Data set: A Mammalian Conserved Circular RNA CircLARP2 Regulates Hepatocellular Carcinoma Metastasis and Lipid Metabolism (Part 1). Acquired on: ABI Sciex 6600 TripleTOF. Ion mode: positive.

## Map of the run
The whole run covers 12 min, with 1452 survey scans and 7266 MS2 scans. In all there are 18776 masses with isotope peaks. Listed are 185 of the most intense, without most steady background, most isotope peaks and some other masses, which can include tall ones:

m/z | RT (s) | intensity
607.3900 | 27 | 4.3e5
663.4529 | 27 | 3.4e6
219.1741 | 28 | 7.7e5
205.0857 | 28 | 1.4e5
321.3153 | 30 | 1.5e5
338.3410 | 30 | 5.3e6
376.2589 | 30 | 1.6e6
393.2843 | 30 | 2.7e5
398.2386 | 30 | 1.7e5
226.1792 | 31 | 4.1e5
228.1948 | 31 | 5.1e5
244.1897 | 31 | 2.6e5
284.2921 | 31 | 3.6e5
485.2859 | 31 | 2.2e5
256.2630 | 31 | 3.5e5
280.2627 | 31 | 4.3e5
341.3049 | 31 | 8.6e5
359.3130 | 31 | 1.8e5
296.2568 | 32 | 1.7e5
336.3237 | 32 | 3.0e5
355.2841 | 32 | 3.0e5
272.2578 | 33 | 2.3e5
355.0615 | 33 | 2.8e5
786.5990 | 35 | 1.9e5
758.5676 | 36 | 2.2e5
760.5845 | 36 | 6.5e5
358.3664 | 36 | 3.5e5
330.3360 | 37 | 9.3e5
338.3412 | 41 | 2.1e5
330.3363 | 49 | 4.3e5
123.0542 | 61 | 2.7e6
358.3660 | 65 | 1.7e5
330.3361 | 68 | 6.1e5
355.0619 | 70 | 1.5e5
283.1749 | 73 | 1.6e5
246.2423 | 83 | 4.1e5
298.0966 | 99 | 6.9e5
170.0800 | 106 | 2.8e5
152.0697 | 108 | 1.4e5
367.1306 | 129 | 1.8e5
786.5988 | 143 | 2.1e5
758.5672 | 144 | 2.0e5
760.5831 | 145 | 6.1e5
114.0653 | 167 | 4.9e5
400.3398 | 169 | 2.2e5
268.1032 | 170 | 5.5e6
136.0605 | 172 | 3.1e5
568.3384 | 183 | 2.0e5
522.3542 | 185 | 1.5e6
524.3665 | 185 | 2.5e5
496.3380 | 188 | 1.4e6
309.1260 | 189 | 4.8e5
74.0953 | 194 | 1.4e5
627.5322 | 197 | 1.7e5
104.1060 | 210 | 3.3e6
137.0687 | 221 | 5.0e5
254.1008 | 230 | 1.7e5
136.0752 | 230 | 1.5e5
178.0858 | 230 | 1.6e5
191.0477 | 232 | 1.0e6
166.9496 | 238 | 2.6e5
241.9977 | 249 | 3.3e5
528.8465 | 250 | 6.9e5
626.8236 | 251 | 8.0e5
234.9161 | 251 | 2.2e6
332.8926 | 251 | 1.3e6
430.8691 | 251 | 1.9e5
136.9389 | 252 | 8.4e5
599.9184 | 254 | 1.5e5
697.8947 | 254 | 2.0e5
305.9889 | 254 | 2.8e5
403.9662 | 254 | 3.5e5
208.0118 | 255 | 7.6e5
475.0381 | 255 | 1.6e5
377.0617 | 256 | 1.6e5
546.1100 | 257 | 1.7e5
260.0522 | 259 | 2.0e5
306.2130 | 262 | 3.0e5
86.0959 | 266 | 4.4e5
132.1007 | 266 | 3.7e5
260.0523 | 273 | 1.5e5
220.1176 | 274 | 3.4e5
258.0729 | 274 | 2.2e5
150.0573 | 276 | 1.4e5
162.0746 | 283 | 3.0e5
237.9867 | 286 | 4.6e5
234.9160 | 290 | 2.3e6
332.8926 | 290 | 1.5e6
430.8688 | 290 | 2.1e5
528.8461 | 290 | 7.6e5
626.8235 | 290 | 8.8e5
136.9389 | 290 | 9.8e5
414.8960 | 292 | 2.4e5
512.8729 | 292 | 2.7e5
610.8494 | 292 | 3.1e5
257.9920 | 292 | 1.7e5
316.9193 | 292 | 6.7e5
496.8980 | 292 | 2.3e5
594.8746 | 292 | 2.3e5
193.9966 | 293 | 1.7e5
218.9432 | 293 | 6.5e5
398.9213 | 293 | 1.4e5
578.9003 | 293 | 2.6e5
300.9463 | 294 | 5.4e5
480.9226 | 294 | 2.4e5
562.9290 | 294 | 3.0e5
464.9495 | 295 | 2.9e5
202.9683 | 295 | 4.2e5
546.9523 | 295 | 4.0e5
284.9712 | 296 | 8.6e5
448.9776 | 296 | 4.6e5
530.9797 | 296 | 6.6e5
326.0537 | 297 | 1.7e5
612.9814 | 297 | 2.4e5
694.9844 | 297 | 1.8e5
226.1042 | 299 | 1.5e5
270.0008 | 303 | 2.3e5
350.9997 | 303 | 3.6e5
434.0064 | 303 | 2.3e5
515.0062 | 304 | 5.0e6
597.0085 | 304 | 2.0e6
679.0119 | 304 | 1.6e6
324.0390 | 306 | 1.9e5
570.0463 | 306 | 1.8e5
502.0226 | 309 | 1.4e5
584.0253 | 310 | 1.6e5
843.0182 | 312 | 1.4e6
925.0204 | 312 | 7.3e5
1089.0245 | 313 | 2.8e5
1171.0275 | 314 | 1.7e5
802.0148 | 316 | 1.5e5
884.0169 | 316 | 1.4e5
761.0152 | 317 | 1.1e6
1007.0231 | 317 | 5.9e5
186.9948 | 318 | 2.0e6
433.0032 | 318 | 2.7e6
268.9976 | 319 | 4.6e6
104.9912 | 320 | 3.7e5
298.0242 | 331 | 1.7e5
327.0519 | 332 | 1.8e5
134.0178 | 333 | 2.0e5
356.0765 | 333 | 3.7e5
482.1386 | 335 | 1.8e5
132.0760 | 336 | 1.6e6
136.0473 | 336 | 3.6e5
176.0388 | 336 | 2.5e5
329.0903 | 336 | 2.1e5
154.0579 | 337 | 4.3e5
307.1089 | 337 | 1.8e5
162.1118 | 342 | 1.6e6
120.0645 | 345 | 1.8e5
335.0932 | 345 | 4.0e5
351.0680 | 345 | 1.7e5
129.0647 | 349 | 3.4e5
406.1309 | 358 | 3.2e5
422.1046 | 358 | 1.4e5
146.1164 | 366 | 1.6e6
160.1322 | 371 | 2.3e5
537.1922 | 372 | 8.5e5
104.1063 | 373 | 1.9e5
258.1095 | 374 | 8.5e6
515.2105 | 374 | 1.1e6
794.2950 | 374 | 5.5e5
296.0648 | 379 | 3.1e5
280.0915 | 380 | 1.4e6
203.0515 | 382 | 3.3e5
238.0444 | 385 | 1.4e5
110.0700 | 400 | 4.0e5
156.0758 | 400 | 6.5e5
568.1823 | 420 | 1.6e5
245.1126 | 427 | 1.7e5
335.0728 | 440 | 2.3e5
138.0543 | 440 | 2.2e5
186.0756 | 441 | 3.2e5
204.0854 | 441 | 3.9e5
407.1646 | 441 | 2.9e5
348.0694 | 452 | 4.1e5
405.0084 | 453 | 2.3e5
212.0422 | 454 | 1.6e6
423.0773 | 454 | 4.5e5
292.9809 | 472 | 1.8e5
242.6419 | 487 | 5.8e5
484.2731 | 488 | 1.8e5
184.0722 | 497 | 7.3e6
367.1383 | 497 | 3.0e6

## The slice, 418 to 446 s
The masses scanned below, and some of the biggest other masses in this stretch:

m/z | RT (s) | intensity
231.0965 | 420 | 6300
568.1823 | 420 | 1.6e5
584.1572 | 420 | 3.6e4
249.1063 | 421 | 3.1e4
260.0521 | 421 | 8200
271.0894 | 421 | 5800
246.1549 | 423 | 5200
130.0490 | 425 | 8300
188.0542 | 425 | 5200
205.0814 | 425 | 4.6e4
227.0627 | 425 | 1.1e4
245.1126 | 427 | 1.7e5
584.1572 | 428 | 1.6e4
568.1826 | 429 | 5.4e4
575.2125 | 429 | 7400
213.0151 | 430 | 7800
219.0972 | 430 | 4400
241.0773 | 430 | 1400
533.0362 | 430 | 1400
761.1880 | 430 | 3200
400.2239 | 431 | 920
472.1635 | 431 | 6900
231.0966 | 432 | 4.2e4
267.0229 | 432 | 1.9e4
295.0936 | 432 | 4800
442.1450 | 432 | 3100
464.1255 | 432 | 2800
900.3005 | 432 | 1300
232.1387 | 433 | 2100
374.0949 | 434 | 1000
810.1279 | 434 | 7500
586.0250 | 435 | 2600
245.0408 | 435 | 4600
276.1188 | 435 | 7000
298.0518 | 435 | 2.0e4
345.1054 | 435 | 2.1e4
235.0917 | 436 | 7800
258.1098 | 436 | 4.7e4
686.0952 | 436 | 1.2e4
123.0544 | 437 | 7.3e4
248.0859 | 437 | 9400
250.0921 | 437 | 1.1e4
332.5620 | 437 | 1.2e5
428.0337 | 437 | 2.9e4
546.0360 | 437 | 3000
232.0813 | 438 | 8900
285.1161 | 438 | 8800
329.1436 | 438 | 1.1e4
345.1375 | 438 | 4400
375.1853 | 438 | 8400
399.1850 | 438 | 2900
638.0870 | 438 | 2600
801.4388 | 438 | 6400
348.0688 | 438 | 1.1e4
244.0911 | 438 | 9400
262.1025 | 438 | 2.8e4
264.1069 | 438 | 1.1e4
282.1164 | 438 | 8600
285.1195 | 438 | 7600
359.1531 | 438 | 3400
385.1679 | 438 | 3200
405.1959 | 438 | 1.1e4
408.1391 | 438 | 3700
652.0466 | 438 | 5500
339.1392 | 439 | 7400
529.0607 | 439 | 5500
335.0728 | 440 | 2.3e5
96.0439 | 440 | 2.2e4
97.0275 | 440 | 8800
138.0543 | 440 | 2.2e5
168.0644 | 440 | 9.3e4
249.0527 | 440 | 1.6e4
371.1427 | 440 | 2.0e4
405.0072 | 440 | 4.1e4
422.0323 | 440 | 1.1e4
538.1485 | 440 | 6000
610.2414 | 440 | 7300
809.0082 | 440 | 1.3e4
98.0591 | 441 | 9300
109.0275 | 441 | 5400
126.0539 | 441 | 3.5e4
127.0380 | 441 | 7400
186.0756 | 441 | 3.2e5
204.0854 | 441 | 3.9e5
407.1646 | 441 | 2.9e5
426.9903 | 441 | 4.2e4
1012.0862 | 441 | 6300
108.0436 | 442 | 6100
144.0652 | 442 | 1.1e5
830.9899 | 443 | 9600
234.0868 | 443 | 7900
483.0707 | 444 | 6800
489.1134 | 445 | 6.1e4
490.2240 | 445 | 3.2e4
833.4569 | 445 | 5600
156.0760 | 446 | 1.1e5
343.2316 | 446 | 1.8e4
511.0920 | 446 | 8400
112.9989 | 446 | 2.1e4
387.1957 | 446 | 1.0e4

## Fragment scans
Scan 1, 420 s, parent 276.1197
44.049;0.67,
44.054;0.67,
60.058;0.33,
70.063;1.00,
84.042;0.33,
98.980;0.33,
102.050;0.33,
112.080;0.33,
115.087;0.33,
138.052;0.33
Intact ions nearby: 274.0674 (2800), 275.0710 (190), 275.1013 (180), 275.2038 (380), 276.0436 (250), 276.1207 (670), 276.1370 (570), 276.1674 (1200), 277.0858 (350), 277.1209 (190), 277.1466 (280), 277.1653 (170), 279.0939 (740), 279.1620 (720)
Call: Ion formula probably C10H18N3O6+. This scan alone may not settle the call. The spectrum may be mixed.

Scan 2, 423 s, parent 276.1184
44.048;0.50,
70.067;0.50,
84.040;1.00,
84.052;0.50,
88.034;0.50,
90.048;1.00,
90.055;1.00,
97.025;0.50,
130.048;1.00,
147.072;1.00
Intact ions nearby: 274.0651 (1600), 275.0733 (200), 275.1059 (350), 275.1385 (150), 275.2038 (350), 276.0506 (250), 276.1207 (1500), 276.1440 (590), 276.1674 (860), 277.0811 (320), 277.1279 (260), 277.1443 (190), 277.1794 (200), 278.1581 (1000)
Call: Ion formula probably C10H18N3O6+. Much of the strong signal is not assigned to this ion. The spectrum may be mixed.

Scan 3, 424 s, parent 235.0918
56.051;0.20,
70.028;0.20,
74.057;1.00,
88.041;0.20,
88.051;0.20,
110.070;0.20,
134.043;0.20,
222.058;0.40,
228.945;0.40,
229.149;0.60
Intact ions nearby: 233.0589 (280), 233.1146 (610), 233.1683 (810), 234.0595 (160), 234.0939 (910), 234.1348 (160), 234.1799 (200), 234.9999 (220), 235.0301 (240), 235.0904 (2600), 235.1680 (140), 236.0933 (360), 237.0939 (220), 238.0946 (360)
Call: Composition C8H15N2O6+; not identified further. This scan alone may not settle the call. Much of the strong signal is not assigned to this ion.

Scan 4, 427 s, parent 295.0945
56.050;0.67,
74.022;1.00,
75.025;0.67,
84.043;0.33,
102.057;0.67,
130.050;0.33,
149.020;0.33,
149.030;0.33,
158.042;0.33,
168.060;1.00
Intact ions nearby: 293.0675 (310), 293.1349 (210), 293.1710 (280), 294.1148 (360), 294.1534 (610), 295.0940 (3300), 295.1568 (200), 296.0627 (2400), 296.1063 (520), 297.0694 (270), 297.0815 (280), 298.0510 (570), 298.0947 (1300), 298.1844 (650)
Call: Composition C10H19N2O6S+; not identified further. Class: Carboxylic acids and derivatives.

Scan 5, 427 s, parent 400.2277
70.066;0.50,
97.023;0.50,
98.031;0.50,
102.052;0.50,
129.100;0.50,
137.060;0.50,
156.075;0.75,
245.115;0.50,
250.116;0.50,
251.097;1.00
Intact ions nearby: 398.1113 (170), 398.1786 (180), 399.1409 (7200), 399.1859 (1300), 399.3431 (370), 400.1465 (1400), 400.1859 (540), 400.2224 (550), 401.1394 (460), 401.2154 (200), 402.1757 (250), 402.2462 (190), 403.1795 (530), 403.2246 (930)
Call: By mass alone: 70.066 C4H8N+. Possible markers: 70.066 (proline immonium).

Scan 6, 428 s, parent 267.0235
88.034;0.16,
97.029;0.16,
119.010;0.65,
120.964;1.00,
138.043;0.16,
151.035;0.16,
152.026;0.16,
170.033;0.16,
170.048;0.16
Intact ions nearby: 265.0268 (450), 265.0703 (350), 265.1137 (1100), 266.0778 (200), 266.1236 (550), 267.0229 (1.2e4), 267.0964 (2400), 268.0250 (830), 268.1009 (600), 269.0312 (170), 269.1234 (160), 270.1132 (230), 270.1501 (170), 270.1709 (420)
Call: Mass differences fit C6H10O4 to 120.964. Composition C6H13NaO8P+; not identified further. This ion alone may not settle the call. Much of the strong signal is not assigned to this ion.

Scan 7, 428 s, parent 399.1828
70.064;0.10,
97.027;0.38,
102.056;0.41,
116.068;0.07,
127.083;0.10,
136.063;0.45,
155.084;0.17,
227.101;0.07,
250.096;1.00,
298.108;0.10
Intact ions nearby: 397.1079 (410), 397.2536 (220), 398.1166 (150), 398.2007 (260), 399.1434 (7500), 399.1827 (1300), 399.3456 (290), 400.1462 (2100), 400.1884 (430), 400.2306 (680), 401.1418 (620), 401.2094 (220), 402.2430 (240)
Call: By mass alone: 102.056 C4H8NO2+, 70.064 C4H8N+. The spectrum may be mixed.

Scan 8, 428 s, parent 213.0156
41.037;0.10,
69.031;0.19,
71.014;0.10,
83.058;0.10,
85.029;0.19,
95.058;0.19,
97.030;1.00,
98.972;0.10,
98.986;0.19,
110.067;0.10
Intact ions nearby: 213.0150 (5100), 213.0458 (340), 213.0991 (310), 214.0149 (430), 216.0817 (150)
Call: Fragment formulas: 85.029 C4H5O2+, 71.014 C3H3O2+, 41.037 C3H5+. Composition C5H10O7P+; not identified further. Much of the strong signal is not assigned to this ion.

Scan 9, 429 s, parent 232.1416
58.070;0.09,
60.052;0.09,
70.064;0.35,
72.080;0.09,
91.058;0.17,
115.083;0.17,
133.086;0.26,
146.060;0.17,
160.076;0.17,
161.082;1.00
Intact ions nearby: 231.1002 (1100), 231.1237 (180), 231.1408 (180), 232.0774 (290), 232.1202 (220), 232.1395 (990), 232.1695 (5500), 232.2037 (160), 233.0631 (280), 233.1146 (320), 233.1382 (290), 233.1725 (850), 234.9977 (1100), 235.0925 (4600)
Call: By mass alone: 72.080 C4H10N+, 70.064 C4H8N+. Possible markers: 70.064 (proline immonium). The spectrum may be mixed.

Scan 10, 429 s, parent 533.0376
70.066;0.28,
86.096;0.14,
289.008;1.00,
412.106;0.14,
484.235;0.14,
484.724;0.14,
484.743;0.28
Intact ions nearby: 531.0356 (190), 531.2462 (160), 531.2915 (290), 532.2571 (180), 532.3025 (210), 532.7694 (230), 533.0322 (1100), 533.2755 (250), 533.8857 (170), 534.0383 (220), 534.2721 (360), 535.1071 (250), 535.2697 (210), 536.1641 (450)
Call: By mass alone: 86.096 C5H12N+, 70.066 C4H8N+. Possible markers: 70.066 (proline immonium).

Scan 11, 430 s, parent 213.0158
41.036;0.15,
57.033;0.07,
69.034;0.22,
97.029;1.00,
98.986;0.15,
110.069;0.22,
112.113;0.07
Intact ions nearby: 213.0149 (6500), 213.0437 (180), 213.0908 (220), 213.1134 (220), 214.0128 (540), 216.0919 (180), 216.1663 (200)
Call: Composition C5H10O7P+; not identified further.

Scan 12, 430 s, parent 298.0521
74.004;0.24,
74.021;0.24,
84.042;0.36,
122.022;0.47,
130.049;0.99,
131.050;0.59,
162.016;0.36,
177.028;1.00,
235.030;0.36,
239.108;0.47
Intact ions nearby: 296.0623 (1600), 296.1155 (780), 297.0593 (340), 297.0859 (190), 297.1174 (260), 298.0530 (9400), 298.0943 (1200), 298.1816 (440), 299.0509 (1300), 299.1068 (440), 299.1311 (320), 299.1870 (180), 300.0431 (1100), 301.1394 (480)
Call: [M+H]+ of C8H15N3O5S2; a weak lead is Cystinylglycine, NC(CSSCC(N)C(=O)NCC(=O)O)C(=O)O or something close to it. Class: Carboxylic acids and derivatives.
Possible structures for C8H15N3O5S2 [M+H]+ (probability):
45% Cystinylglycine, NC(CSSCC(N)C(=O)NCC(=O)O)C(=O)O
9% NCC(=O)NC(CSSCC(N)C(=O)O)C(=O)O
46% something else

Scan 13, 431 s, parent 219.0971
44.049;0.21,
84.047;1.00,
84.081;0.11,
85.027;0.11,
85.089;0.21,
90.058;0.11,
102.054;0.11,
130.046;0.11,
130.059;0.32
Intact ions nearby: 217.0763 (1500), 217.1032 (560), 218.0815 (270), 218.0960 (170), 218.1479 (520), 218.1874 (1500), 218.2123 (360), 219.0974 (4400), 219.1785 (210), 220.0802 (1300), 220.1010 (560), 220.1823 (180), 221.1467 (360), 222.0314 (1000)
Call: Composition C8H15N2O5+; not identified further. This scan alone may not settle the call. Much of the strong signal is not assigned to this ion.

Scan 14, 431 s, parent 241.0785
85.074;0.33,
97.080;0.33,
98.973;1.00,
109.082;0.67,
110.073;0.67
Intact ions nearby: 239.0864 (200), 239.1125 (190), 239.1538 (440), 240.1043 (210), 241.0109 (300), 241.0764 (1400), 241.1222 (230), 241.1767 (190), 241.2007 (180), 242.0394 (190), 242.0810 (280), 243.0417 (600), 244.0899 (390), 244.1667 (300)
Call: Composition C8H14N2NaO5+; not identified further. This ion alone may not settle the call. Much of the strong signal is not assigned to this ion.

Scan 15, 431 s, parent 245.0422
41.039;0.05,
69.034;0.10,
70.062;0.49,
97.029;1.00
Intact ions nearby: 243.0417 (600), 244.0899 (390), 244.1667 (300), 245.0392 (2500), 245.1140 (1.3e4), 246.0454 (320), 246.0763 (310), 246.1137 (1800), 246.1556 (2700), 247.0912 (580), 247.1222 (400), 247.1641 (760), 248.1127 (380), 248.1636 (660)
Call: Fragment formulas: 97.029 C5H5O2+, 69.034 C4H5O+, 41.039 C3H5+. Composition C6H14O8P+; not identified further.
Possible structures for C6H13O8P [M+H]+ (probability):
46% COC1OC(COP(=O)(O)O)C(O)C1O
6% COC1C(COP(=O)(O)O)OC(O)C1O
48% something else

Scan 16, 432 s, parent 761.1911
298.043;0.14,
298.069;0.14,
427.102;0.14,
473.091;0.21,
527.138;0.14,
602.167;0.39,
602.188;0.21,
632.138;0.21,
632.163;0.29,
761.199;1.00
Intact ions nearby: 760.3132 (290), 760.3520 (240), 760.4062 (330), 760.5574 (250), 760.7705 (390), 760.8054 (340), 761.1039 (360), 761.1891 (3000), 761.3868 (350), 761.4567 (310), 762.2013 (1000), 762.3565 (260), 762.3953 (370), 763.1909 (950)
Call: Unassigned. The spectrum may be mixed.

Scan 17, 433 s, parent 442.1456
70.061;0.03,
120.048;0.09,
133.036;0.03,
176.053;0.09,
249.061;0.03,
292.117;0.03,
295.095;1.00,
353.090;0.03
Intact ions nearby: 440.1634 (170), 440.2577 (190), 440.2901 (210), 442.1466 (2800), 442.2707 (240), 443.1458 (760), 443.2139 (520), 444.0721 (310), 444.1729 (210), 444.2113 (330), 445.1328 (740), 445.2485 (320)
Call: folic acid, Nc1nc(=O)c2nc(CNc3ccc(C(=O)NC(CCC(=O)O)C(=O)O)cc3)cnc2[nH]1; C19H19N7O6, [M+H]+. No standard was run. Class: Carboxylic acids and derivatives.
Possible structures for C19H19N7O6 [M+H]+ (probability):
97% folic acid, Nc1nc(=O)c2nc(CNc3ccc(C(=O)NC(CCC(=O)O)C(=O)O)cc3)cnc2[nH]1
3% something else

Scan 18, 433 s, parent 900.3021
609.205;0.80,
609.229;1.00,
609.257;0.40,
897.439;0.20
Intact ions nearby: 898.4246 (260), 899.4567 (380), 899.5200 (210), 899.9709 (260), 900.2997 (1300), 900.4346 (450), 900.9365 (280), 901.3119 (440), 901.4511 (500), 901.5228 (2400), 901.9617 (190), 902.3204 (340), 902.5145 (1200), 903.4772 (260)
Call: Likely folic acid, Nc1nc(=O)c2nc(CNc3ccc(C(=O)NC(CCC(=O)O)C(=O)O)cc3)cnc2[nH]1 (C19H19N7O6, [2M+NH4]+). Class: Carboxylic acids and derivatives. This ion alone may not settle the call. The spectrum may be mixed.

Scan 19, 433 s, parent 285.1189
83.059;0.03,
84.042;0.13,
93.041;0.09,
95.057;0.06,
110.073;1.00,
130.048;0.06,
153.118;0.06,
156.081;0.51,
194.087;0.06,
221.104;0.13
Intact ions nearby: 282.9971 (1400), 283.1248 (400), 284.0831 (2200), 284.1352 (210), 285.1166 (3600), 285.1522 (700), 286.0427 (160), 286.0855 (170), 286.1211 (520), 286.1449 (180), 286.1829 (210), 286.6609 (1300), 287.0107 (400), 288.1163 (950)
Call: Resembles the [M+H]+ spectrum of N-Acetylhistidine (CC(=O)NC(Cc1cnc[nH]1)C(=O)O, m/z 198.0873); the precursor differs by +C3H5NO2. That gives C11H16N4O5 ([M+H]+). The scaffold is a hypothesis.

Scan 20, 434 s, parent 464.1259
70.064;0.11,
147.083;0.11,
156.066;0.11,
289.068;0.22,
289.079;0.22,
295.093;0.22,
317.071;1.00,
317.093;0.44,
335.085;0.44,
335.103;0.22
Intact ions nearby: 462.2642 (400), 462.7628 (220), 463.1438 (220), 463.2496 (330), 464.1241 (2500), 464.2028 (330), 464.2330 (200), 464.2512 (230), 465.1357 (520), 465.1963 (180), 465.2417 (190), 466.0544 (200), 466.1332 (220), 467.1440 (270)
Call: Comes out with scan 17, and together they fit one molecule, C19H19N7O6, as [M+H]+ there and [M+Na]+ here. Mass differences fit C5H7NO3 to 335.085. Fragment formulas: 335.085 C14H12N6NaO3+, 156.066 C7H10NO3+, 70.064 C4H8N+. [M+Na]+ of C19H19N7O6; best candidate, uncertain: folic acid, Nc1nc(=O)c2nc(CNc3ccc(C(=O)NC(CCC(=O)O)C(=O)O)cc3)cnc2[nH]1. Class: Carboxylic acids and derivatives.
Possible structures for C19H19N7O6 [M+Na]+ (probability):
67% folic acid, Nc1nc(=O)c2nc(CNc3ccc(C(=O)NC(CCC(=O)O)C(=O)O)cc3)cnc2[nH]1
5% Nc1nc(N)c2nc(COc3ccc(C(=O)NC(CCC(=O)O)C(=O)O)cc3)cnc2n1
28% something else

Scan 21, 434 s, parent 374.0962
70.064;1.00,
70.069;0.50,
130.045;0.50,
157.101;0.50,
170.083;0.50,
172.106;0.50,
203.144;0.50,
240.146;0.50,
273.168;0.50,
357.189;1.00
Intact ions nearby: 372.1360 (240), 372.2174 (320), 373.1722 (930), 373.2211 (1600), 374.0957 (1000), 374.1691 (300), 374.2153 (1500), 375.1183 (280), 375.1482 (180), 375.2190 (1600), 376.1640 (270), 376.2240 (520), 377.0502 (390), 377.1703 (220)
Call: Ion formula probably C12H21KN3O8+. This ion alone may not settle the call. The spectrum may be mixed.

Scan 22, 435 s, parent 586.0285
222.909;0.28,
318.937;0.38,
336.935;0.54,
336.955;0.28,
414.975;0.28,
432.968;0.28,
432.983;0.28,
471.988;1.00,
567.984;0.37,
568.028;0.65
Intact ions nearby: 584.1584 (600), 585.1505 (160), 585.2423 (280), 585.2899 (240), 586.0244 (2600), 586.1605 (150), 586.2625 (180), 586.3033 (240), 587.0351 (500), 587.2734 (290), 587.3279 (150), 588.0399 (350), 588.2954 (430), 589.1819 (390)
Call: Likely inorganic or metal-containing ion.

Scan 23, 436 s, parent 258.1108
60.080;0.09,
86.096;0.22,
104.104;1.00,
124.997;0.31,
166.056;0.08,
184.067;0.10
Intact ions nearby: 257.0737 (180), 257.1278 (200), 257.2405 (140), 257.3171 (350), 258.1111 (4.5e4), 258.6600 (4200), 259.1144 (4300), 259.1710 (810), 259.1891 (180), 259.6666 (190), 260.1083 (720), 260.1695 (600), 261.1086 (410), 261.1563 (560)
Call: Ion formula probably C8H21NO6P+. The call may need more than this one scan. Much of the strong signal is not assigned to this ion.

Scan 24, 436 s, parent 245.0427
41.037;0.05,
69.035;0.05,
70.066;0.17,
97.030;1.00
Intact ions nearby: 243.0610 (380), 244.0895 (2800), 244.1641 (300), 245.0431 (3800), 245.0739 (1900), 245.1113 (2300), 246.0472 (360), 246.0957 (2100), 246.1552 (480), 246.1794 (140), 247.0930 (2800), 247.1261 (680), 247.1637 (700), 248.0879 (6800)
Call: By mass alone: 70.066 C4H8N+. Possible markers: 70.066 (proline immonium). Formula candidates: C7H10N4O4P+ 0.24. The spectrum may be mixed.

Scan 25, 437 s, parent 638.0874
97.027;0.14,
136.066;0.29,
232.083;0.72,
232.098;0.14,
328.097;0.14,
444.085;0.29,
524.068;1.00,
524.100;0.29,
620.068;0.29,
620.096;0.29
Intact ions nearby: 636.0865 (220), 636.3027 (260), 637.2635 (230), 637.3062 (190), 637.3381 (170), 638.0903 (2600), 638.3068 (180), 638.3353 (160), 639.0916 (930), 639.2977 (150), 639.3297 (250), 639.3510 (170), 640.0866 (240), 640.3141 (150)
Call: Formula candidates: C33H21NO11P+ 0.15.

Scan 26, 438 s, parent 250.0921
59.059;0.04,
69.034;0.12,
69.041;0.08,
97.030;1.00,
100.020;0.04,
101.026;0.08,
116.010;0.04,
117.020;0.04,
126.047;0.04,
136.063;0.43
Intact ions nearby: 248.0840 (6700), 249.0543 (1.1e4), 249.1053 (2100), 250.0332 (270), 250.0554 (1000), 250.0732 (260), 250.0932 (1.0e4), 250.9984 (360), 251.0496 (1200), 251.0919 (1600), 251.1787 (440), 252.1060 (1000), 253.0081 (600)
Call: Fragment formulas: 69.034 C4H5O+, 59.059 C2H7N2+. Composition C10H12N5O3+; not identified further. Much of the strong signal is not assigned to this ion.

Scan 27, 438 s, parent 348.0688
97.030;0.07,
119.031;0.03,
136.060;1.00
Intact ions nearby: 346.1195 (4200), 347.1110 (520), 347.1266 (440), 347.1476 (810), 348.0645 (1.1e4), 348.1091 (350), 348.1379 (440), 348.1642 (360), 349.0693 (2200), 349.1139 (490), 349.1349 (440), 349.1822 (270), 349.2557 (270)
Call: [M+H]+ of C10H14N5O7P; best candidate, uncertain: adenosine 5'-monophosphate, Nc1ncnc2c1ncn2C1OC(COP(=O)(O)O)C(O)C1O.
Possible structures for C10H14N5O7P [M+H]+ (probability):
68% adenosine 5'-monophosphate, Nc1ncnc2c1ncn2C1OC(COP(=O)(O)O)C(O)C1O
4% 2'-Adenylic acid, Nc1ncnc2c1ncn2C1OC(CO)C(O)C1OP(=O)(O)O
3% 3'-AMP, Nc1ncnc2c1ncn2C1OC(CO)C(OP(=O)(O)O)C1O
25% something else

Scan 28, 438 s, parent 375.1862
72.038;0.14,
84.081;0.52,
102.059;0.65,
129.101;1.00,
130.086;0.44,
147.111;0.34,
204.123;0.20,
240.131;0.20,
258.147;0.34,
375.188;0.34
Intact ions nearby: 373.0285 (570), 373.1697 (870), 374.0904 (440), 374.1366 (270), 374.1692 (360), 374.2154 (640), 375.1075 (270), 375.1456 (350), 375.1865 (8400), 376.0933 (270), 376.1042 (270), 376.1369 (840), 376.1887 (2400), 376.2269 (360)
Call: Ion formula probably C15H27N4O7+.
Possible structures for C15H26N4O7 [M+H]+ (probability):
10% NCCCCC(NC(=O)C(CCC(=O)O)NC(=O)CCC(=O)O)C(N)=O
90% something else

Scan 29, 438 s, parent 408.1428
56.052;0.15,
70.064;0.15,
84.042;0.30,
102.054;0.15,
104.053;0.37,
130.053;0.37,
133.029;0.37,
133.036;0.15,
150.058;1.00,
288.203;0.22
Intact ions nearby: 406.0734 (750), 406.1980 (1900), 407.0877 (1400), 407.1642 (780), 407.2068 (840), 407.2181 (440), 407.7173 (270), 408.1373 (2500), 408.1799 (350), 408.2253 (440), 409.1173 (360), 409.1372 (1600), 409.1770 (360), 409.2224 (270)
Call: Likely formula C15H25N3O8S ([M+H]+, ion C15H26N3O8S+).
Possible structures for C15H25N3O8S [M+H]+ (probability):
32% gamma-Glutamyl-gamma-glutamyl-methionine, CSCCC(NC(=O)CCC(NC(=O)CCC(N)C(=O)O)C(=O)O)C(=O)O
7% CSCCC(NC(=O)C(CCC(=O)O)NC(=O)CCC(N)C(=O)O)C(=O)O (in silico)
6% Glu-Glu-Met, CSCCC(NC(=O)C(CCC(=O)O)NC(=O)C(N)CCC(=O)O)C(=O)O
55% something else

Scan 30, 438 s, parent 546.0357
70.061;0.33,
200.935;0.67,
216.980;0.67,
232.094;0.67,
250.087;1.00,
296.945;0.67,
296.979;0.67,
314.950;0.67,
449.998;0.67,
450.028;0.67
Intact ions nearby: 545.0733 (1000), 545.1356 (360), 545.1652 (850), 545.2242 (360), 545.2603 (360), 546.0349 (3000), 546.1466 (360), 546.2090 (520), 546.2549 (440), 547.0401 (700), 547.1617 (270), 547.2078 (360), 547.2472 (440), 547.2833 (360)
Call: Ion formula probably C15H19N5NaO12P2+. This ion alone may not settle the call.

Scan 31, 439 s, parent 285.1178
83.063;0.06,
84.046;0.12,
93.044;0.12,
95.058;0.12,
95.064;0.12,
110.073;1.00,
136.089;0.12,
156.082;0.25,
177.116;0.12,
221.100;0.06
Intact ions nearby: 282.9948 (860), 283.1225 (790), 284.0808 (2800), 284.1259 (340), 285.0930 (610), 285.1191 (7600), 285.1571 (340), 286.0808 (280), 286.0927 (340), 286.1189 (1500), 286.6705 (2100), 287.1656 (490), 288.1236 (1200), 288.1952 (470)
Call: Likely formula C11H16N4O5 ([M+H]+, ion C11H17N4O5+). Class: Carboxylic acids and derivatives.
Possible structures for C11H16N4O5 [M+H]+ (probability):
22% Glutamylhistidine, NC(CCC(=O)O)C(=O)NC(Cc1c[nH]cn1)C(=O)O
78% something else

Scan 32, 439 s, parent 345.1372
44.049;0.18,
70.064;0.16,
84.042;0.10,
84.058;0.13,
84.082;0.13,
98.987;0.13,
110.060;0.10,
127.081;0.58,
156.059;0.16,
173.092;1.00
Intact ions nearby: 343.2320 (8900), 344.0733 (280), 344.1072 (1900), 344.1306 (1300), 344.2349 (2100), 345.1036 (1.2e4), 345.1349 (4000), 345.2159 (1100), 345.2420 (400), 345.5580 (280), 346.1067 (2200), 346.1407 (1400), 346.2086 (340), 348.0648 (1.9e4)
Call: By mass alone: 84.082 C5H10N+, 70.064 C4H8N+, 44.049 C2H6N+. Possible markers: 70.064 (proline immonium). The spectrum may be mixed.

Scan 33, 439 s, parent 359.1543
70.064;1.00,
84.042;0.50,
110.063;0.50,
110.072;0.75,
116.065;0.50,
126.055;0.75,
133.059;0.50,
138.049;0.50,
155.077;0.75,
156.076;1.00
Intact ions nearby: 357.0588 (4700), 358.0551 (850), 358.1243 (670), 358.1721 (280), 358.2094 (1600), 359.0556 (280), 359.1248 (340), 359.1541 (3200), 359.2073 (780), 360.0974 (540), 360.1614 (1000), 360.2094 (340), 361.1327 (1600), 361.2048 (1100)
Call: Mass differences fit C8H13NO5 to 156.076. By mass alone: 70.064 C4H8N+. Possible markers: 70.064 (proline immonium).

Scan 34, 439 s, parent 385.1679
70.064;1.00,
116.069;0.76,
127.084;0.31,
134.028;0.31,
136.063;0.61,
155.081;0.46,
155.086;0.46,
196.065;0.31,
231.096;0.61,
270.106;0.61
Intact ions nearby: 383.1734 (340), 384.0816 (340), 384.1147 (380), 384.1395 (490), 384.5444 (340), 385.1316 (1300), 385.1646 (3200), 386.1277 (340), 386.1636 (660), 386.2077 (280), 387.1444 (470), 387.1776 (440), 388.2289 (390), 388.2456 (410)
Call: By mass alone: 155.086 C12H11+, 116.069 C5H10NO2+, 70.064 C4H8N+. Possible markers: 70.064 (proline immonium). Formula candidates: C20H25N4O2S+ 0.27.

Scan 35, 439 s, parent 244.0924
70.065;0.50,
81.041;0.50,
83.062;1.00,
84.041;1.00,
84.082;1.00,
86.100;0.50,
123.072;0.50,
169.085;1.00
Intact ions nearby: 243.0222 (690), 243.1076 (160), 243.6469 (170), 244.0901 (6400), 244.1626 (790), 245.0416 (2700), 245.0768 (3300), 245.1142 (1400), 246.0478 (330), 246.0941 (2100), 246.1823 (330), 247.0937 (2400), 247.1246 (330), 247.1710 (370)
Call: Composition C9H14N3O5+; not identified further. This ion alone may not settle the call.

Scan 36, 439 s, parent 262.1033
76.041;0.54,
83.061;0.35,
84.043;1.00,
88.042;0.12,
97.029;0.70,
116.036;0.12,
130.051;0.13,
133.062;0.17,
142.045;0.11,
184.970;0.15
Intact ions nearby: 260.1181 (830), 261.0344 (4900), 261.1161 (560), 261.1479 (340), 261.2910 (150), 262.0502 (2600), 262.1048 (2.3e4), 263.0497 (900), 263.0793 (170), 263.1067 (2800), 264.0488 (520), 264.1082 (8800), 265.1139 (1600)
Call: Likely formula C9H15N3O6 ([M+H]+, ion C9H16N3O6+). Class: Carboxylic acids and derivatives.
Possible structures for C9H15N3O6 [M+H]+ (probability):
19% NC(CCC(=O)NCC(=O)NCC(=O)O)C(=O)O
81% something else

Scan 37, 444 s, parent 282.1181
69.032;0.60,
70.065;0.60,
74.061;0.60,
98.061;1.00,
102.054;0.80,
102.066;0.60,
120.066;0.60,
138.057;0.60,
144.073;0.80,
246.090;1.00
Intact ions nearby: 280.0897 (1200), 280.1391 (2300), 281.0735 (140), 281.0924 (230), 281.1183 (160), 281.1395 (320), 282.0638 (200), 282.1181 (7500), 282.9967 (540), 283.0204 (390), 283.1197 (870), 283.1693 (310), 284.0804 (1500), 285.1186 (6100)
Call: Mass differences fit C6H10O5 to 120.066, C6H12O6 to 102.054. By mass alone: 102.054 C4H8NO2+, 98.061 C5H8NO+, 74.061 C3H8NO+, 70.065 C4H8N+. Possible markers: 70.065 (proline immonium).

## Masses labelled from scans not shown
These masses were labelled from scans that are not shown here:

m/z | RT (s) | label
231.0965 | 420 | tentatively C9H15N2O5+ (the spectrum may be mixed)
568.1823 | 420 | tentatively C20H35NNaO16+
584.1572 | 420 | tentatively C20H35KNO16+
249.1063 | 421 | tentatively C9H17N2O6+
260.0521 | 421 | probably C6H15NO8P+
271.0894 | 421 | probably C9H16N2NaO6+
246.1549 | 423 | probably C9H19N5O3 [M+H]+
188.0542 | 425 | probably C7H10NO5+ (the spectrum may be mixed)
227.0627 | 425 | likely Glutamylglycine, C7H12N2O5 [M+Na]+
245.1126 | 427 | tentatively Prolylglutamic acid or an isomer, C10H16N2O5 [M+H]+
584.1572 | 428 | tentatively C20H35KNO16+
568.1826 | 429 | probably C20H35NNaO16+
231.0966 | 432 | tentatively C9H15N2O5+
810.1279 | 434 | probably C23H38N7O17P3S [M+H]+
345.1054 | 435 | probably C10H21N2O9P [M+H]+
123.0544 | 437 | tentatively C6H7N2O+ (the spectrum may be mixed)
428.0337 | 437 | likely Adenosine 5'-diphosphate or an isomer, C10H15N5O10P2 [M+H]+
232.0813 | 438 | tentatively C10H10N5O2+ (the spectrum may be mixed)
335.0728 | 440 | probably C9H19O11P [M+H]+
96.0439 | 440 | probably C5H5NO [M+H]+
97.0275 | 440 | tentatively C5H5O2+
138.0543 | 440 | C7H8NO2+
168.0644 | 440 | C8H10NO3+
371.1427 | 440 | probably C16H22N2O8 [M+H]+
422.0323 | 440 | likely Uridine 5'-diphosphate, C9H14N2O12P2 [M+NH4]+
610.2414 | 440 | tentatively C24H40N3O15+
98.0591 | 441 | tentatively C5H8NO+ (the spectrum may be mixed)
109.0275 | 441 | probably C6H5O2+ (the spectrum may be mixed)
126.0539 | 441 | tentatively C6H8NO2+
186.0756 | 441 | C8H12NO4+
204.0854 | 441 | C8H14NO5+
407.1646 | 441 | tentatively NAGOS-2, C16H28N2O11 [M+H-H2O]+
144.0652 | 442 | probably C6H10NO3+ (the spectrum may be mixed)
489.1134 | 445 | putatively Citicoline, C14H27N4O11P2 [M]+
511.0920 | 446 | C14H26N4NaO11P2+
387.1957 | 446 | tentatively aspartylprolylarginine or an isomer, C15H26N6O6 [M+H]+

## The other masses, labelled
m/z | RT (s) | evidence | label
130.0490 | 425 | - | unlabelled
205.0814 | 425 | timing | probably [M+H]+ of the molecule that gives 227.0627 (likely Glutamylglycine)
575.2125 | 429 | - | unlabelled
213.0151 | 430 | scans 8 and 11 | probably C5H10O7P+ (the spectrum may be mixed)
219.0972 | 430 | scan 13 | probably C8H15N2O5+ (the spectrum may be mixed)
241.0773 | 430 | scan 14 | probably C8H14N2NaO5+ (the spectrum may be mixed)
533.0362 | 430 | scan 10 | unlabelled
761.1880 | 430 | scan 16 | unlabelled
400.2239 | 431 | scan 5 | unlabelled
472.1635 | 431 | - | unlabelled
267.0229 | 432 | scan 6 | probably C6H13NaO8P+ (the spectrum may be mixed)
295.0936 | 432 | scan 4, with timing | C10H19N2O6S+, probably an in-source fragment of the molecule that gives 442.1450 (folic acid)
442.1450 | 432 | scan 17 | folic acid, C19H19N7O6 [M+H]+
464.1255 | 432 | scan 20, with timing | probably [M+Na]+ of the molecule that gives 442.1450 (folic acid)
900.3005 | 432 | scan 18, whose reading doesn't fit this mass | unlabelled
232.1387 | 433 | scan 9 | unlabelled
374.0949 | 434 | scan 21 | tentatively C12H21KN3O8+ (the spectrum may be mixed)
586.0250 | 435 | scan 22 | probably an inorganic or metal-containing ion
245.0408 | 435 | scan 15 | C6H14O8P+
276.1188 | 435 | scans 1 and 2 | tentatively C10H18N3O6+ (the spectrum may be mixed)
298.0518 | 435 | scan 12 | tentatively Cystinylglycine or an isomer, C8H15N3O5S2 [M+H]+
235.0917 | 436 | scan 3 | probably C8H15N2O6+ (the spectrum may be mixed)
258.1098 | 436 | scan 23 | tentatively C8H21NO6P+ (the spectrum may be mixed)
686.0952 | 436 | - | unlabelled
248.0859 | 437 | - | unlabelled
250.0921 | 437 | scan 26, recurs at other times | probably C10H12N5O3+ (the spectrum may be mixed) (perhaps background, or a peak's tail)
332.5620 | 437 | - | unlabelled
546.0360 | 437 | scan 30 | tentatively C15H19N5NaO12P2+
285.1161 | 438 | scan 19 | probably C11H16N4O5 [M+H]+
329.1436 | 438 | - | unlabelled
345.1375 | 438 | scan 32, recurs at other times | unlabelled (perhaps background, or a peak's tail)
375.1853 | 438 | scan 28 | tentatively C15H27N4O7+
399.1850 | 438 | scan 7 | unlabelled
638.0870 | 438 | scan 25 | unlabelled
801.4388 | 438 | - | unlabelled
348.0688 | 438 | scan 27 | tentatively adenosine 5'-monophosphate, C10H14N5O7P [M+H]+
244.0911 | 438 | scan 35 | probably C9H14N3O5+
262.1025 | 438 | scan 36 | probably C9H15N3O6 [M+H]+
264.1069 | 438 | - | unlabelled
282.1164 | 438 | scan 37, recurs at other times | unlabelled (perhaps background, or a peak's tail)
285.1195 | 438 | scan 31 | probably C11H16N4O5 [M+H]+
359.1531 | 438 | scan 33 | unlabelled
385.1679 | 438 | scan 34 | unlabelled
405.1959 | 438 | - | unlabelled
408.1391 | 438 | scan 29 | probably C15H25N3O8S [M+H]+
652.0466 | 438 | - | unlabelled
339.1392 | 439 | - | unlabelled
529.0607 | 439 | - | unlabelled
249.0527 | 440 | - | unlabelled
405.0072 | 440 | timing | probably [M+H]+ of the molecule that gives 422.0323 (likely Uridine 5'-diphosphate)
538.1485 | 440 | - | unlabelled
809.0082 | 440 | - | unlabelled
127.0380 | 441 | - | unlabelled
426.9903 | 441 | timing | probably [M+Na]+ of the molecule that gives 422.0323 (likely Uridine 5'-diphosphate)
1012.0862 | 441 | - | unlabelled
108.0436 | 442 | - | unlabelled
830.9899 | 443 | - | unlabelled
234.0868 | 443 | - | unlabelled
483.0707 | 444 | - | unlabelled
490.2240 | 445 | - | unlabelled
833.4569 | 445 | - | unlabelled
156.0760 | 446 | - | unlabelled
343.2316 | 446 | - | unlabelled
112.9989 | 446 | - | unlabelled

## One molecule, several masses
- At 425 s, 2 masses probably come from one molecule, likely Glutamylglycine (C7H12N2O5): 227.0627 [M+Na]+ and 205.0814 [M+H]+.
- At 432 s, 3 masses probably come from one molecule, folic acid (C19H19N7O6): 442.1450 [M+H]+, 464.1255 [M+Na]+ and 295.0936 fragment.
- At 440 s, 3 masses probably come from one molecule, likely Uridine 5'-diphosphate (C9H14N2O12P2): 422.0323 [M+NH4]+, 405.0072 [M+H]+ and 426.9903 [M+Na]+.